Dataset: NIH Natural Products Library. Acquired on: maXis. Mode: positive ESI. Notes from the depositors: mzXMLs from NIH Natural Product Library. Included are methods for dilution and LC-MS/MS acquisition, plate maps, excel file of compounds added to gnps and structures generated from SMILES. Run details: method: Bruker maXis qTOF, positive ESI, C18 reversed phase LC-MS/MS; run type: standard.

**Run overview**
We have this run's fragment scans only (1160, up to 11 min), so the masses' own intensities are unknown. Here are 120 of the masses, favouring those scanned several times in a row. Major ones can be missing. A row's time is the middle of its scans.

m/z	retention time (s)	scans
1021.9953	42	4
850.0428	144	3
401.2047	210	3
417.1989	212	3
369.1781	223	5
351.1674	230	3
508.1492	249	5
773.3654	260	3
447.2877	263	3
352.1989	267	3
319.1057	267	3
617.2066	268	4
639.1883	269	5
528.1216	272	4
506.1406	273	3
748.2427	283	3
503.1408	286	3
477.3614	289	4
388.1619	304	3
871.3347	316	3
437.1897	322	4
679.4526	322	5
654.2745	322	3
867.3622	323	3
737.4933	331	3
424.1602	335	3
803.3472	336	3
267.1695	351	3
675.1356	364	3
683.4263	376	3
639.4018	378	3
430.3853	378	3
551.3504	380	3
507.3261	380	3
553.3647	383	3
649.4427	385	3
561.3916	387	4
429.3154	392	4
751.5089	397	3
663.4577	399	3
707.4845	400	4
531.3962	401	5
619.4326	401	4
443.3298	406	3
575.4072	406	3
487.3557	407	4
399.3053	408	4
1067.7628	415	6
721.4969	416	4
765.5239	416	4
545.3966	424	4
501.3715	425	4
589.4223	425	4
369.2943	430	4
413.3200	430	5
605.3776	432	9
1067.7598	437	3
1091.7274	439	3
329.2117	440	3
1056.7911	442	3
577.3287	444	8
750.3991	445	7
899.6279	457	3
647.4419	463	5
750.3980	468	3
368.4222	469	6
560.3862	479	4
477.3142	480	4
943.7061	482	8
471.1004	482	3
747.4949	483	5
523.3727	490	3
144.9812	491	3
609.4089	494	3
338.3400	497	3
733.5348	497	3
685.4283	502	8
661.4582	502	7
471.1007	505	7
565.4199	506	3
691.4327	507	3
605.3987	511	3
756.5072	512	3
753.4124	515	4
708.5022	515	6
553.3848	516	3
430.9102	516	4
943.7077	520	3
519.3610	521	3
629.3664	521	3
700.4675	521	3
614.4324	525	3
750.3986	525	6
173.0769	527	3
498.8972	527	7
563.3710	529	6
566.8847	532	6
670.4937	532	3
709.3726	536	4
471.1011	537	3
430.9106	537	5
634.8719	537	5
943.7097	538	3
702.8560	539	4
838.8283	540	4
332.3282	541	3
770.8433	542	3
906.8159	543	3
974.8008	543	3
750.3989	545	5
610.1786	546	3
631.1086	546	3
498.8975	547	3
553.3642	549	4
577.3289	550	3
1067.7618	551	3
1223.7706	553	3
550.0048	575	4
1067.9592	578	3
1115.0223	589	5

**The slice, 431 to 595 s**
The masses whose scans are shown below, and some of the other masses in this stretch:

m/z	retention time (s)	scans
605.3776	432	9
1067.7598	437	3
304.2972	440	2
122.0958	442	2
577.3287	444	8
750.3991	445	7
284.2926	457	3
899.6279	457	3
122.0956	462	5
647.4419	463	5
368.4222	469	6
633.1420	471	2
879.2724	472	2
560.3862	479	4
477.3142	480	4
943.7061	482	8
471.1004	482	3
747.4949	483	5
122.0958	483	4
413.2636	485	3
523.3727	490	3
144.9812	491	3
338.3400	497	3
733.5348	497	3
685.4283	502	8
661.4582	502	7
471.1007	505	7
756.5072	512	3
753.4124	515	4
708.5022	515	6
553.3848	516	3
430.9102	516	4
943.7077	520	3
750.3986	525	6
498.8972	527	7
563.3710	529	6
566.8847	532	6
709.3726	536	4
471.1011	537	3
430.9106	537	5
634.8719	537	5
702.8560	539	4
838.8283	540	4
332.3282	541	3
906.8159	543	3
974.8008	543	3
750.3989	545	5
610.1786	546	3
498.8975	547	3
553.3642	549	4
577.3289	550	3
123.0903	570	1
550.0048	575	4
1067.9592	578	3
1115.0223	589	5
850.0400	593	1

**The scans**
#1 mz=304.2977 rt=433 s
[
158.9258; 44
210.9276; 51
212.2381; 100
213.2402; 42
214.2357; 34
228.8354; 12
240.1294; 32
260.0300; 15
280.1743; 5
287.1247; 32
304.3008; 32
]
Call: Tentatively Benzododecinium, CCCCCCCCCCCC[N+](C)(C)Cc1ccccc1 or a related isomer (C21H38N, [M]+). Some main peaks are unassigned, so the spectrum may be mixed.

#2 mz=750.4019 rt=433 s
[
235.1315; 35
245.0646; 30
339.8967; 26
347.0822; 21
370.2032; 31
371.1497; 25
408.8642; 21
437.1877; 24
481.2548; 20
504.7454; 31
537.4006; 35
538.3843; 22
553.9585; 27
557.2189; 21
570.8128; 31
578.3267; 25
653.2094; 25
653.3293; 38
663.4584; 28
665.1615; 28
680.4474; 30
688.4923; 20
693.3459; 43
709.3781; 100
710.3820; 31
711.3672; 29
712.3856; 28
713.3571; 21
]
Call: Ranked ion formulas (unconfirmed): C39H60NO13+, score 0.12.

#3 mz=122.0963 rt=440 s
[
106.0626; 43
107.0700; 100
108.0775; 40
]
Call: Ion formula probably C8H12N+. This scan alone may not settle the call. Some main peaks are unassigned, so the spectrum may be mixed.

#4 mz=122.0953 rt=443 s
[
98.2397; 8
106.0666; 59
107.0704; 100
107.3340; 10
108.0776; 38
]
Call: Ion formula C8H12N+; adduct and structure open. This scan alone may not settle the call. Some main peaks are unassigned, so the spectrum may be mixed.

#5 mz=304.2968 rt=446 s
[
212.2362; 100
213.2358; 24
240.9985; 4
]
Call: Ion formula probably C21H38N+. Likely class: Benzene and substituted derivatives.
Peaks: m/z 212.2362 C14H30N+ (loss of C7H8)

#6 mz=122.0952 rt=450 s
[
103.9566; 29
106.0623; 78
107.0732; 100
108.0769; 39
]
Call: Ion formula C8H12N+; adduct and structure open. This scan alone may not settle the call.

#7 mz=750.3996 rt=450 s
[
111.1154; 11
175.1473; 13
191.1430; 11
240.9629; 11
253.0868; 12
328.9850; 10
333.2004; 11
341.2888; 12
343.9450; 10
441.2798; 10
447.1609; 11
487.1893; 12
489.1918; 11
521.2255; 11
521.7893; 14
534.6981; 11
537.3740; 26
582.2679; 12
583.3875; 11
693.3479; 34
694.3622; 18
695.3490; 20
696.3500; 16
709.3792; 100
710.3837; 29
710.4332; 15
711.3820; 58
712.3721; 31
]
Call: By mass alone: 111.1154 C8H15+. Ranked ion formulas (unconfirmed): C46H56NO8+, score 0.10.

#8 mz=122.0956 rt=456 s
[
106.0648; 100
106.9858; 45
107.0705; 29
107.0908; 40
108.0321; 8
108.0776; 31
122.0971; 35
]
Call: Tentatively N,N-Dimethylaniline, CN(C)c1ccccc1 (C8H11N, [M+H]+).

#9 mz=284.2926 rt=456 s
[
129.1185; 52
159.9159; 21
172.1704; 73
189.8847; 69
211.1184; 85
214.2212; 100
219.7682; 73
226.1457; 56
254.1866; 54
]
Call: Ion formula C18H38NO+; adduct and structure open. This scan alone may not settle the call. Some main peaks are unassigned, so the spectrum may be mixed.

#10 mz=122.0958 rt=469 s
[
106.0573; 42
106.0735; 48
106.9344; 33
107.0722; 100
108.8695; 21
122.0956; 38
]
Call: Likely formula C8H11N ([M+H]+, ion C8H12N+). Some main peaks are unassigned, so the spectrum may be mixed.

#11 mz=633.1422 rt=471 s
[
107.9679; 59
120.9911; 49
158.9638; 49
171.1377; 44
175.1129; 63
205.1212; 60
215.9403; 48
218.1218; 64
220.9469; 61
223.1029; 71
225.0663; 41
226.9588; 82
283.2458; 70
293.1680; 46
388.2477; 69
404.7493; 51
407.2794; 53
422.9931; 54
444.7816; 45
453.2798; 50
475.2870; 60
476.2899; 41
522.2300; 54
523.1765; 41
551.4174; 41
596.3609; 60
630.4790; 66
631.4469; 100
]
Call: Ion formula probably C27H30NaO16+. This scan alone may not settle the call. Some main peaks are unassigned, so the spectrum may be mixed.

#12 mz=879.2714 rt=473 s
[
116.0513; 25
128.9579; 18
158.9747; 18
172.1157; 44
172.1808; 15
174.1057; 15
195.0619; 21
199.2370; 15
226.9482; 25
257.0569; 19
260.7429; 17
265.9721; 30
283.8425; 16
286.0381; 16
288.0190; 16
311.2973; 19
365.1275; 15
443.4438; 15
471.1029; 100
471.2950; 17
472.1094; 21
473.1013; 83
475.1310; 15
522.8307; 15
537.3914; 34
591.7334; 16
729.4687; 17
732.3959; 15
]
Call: By mass alone: 172.1808 C9H22N3+.

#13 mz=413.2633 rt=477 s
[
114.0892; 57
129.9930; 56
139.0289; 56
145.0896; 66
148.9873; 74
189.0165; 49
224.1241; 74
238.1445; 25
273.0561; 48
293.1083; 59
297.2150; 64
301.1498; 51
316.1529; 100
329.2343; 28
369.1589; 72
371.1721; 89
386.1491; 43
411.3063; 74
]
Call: Ion formula probably C24H38NaO4+. This scan alone may not settle the call. Some main peaks are unassigned, so the spectrum may be mixed.

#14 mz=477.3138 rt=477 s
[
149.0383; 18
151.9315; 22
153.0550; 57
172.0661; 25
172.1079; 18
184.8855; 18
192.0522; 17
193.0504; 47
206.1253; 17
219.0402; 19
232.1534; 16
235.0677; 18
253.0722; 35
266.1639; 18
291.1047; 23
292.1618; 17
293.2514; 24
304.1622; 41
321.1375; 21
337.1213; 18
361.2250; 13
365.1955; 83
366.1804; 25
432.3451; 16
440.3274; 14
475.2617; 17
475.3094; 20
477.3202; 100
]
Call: Ion formula probably C26H46NaO6+. This scan alone may not settle the call.

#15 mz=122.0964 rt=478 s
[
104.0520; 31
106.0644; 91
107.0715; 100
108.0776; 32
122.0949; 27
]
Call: Tentatively N,N-Dimethylaniline, CN(C)c1ccccc1 (C8H11N, [M+H]+). Likely class: Pyridines and derivatives.
Peaks: m/z 106.0644 C7H8N+ (loss of CH4); m/z 122.0949 C8H12N+ (precursor)
Structure candidates for C8H11N [M+H]+, most likely first: N,N-Dimethylaniline, CN(C)c1ccccc1 0.58; 2,4,6-Trimethylpyridine, Cc1cc(C)nc(C)c1 0.05; something else 0.37

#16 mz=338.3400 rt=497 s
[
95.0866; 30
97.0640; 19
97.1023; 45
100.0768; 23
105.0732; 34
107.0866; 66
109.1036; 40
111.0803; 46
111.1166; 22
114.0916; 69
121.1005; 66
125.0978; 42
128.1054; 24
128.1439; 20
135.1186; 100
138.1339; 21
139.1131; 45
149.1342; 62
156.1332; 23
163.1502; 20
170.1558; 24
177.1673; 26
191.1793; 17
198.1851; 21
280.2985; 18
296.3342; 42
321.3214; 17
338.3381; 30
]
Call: Likely formula C22H43NO ([M+H]+, ion C22H44NO+). Likely class: Fatty Acyls.
Peaks: m/z 95.0866 C7H11+; m/z 97.0640 C6H9O+; m/z 97.1023 C7H13+; m/z 100.0768 C5H10NO+; m/z 107.0866 C8H11+; m/z 111.0803 C7H11O+; m/z 111.1166 C8H15+; m/z 114.0916 C6H12NO+; m/z 121.1005 C9H13+; m/z 125.0978 C8H13O+; m/z 128.1439 C8H18N+; m/z 135.1186 C10H15+; m/z 139.1131 C9H15O+ (loss of C13H29N); m/z 149.1342 C11H17+; m/z 163.1502 C12H19+; m/z 170.1558 C10H20NO+ (loss of C12H24); m/z 198.1851 C12H24NO+ (loss of C10H20); m/z 280.2985 C19H38N+ (loss of C3H6O); m/z 296.3342 C20H42N+ (loss of C2H2O)

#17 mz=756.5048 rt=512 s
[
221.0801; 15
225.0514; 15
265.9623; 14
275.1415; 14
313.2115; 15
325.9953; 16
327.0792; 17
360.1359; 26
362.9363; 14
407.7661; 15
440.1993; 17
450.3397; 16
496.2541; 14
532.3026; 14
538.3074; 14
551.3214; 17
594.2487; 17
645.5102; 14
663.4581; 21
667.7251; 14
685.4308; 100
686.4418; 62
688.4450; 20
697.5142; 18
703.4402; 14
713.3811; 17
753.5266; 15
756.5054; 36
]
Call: Mass differences fit C5H8 to 688.4450.

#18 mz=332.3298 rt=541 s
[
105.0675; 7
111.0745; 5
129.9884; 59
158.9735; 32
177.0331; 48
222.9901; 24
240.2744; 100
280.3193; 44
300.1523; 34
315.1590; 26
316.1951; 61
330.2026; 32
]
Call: Ion formula probably C23H42N+. Some main peaks are unassigned, so the spectrum may be mixed.

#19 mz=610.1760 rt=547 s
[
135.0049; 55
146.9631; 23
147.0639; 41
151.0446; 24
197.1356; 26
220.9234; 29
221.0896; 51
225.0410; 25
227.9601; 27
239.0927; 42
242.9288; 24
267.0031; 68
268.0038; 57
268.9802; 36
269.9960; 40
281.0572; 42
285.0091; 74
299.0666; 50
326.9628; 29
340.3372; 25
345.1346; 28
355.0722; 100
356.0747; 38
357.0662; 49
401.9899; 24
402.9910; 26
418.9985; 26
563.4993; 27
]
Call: Ion formula probably C27H32NO15+.
Peaks: m/z 147.0639 C6H11O4+; m/z 225.0410 C10H9O6+; m/z 239.0927 C12H15O5+; m/z 285.0091 C7H9O12+; m/z 345.1346 C19H21O6+; m/z 357.0662 C11H17O13+

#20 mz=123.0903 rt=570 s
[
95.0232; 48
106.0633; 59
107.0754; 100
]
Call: Ion formula C7H11N2+; adduct and structure open. This scan alone may not settle the call. Some main peaks are unassigned, so the spectrum may be mixed.

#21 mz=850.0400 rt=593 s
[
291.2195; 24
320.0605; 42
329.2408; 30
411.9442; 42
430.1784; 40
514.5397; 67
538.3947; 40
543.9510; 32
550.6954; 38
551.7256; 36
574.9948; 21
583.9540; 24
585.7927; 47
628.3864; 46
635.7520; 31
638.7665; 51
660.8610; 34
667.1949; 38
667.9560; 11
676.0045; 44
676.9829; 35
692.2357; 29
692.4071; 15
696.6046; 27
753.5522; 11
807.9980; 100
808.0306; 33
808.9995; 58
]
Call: Mass differences fit C2H2O to 808.0306, C3H6 to 807.9980.

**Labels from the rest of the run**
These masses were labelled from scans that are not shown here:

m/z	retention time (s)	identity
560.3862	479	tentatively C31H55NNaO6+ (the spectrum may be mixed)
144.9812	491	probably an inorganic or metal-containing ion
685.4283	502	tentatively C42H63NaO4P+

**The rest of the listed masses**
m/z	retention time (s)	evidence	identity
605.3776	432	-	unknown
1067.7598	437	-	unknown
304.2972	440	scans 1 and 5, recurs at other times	tentatively Benzododecinium or an isomer, C21H38N [M]+ (the spectrum may be mixed), usually a lab contaminant (perhaps background, or a peak's tail)
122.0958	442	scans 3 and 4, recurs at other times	tentatively C8H12N+ (the spectrum may be mixed) (perhaps background, or a peak's tail)
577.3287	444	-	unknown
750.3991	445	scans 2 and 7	unknown
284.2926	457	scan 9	probably C18H38NO+ (the spectrum may be mixed)
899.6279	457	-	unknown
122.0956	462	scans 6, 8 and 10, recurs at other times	tentatively N,N-Dimethylaniline, C8H11N [M+H]+, usually a lab contaminant (perhaps background, or a peak's tail)
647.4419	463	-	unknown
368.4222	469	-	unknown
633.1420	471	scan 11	tentatively C27H30NaO16+ (the spectrum may be mixed)
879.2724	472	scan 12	unknown
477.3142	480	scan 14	tentatively C26H46NaO6+
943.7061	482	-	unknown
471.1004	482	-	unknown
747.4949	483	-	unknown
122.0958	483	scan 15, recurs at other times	tentatively N,N-Dimethylaniline, C8H11N [M+H]+, usually a lab contaminant (perhaps background, or a peak's tail)
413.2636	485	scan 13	tentatively C24H38NaO4+ (the spectrum may be mixed)
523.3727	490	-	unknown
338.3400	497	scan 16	probably C22H43NO [M+H]+
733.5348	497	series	probably an ethoxylated polymer, in a series 44.026 Da apart in neutral mass
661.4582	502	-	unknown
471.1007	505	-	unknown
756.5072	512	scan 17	unknown
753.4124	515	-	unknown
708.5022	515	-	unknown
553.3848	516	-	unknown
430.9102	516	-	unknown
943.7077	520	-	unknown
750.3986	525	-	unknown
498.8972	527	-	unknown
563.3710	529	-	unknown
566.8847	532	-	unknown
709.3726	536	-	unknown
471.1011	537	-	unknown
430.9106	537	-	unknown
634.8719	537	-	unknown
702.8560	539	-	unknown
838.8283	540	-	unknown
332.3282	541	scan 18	tentatively C23H42N+ (the spectrum may be mixed)
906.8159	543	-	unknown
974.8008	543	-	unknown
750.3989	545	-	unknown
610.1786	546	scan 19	tentatively C27H32NO15+
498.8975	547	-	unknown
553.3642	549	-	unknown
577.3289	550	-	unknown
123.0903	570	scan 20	probably C7H11N2+ (the spectrum may be mixed)
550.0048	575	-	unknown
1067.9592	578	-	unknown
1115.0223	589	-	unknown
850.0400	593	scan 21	unknown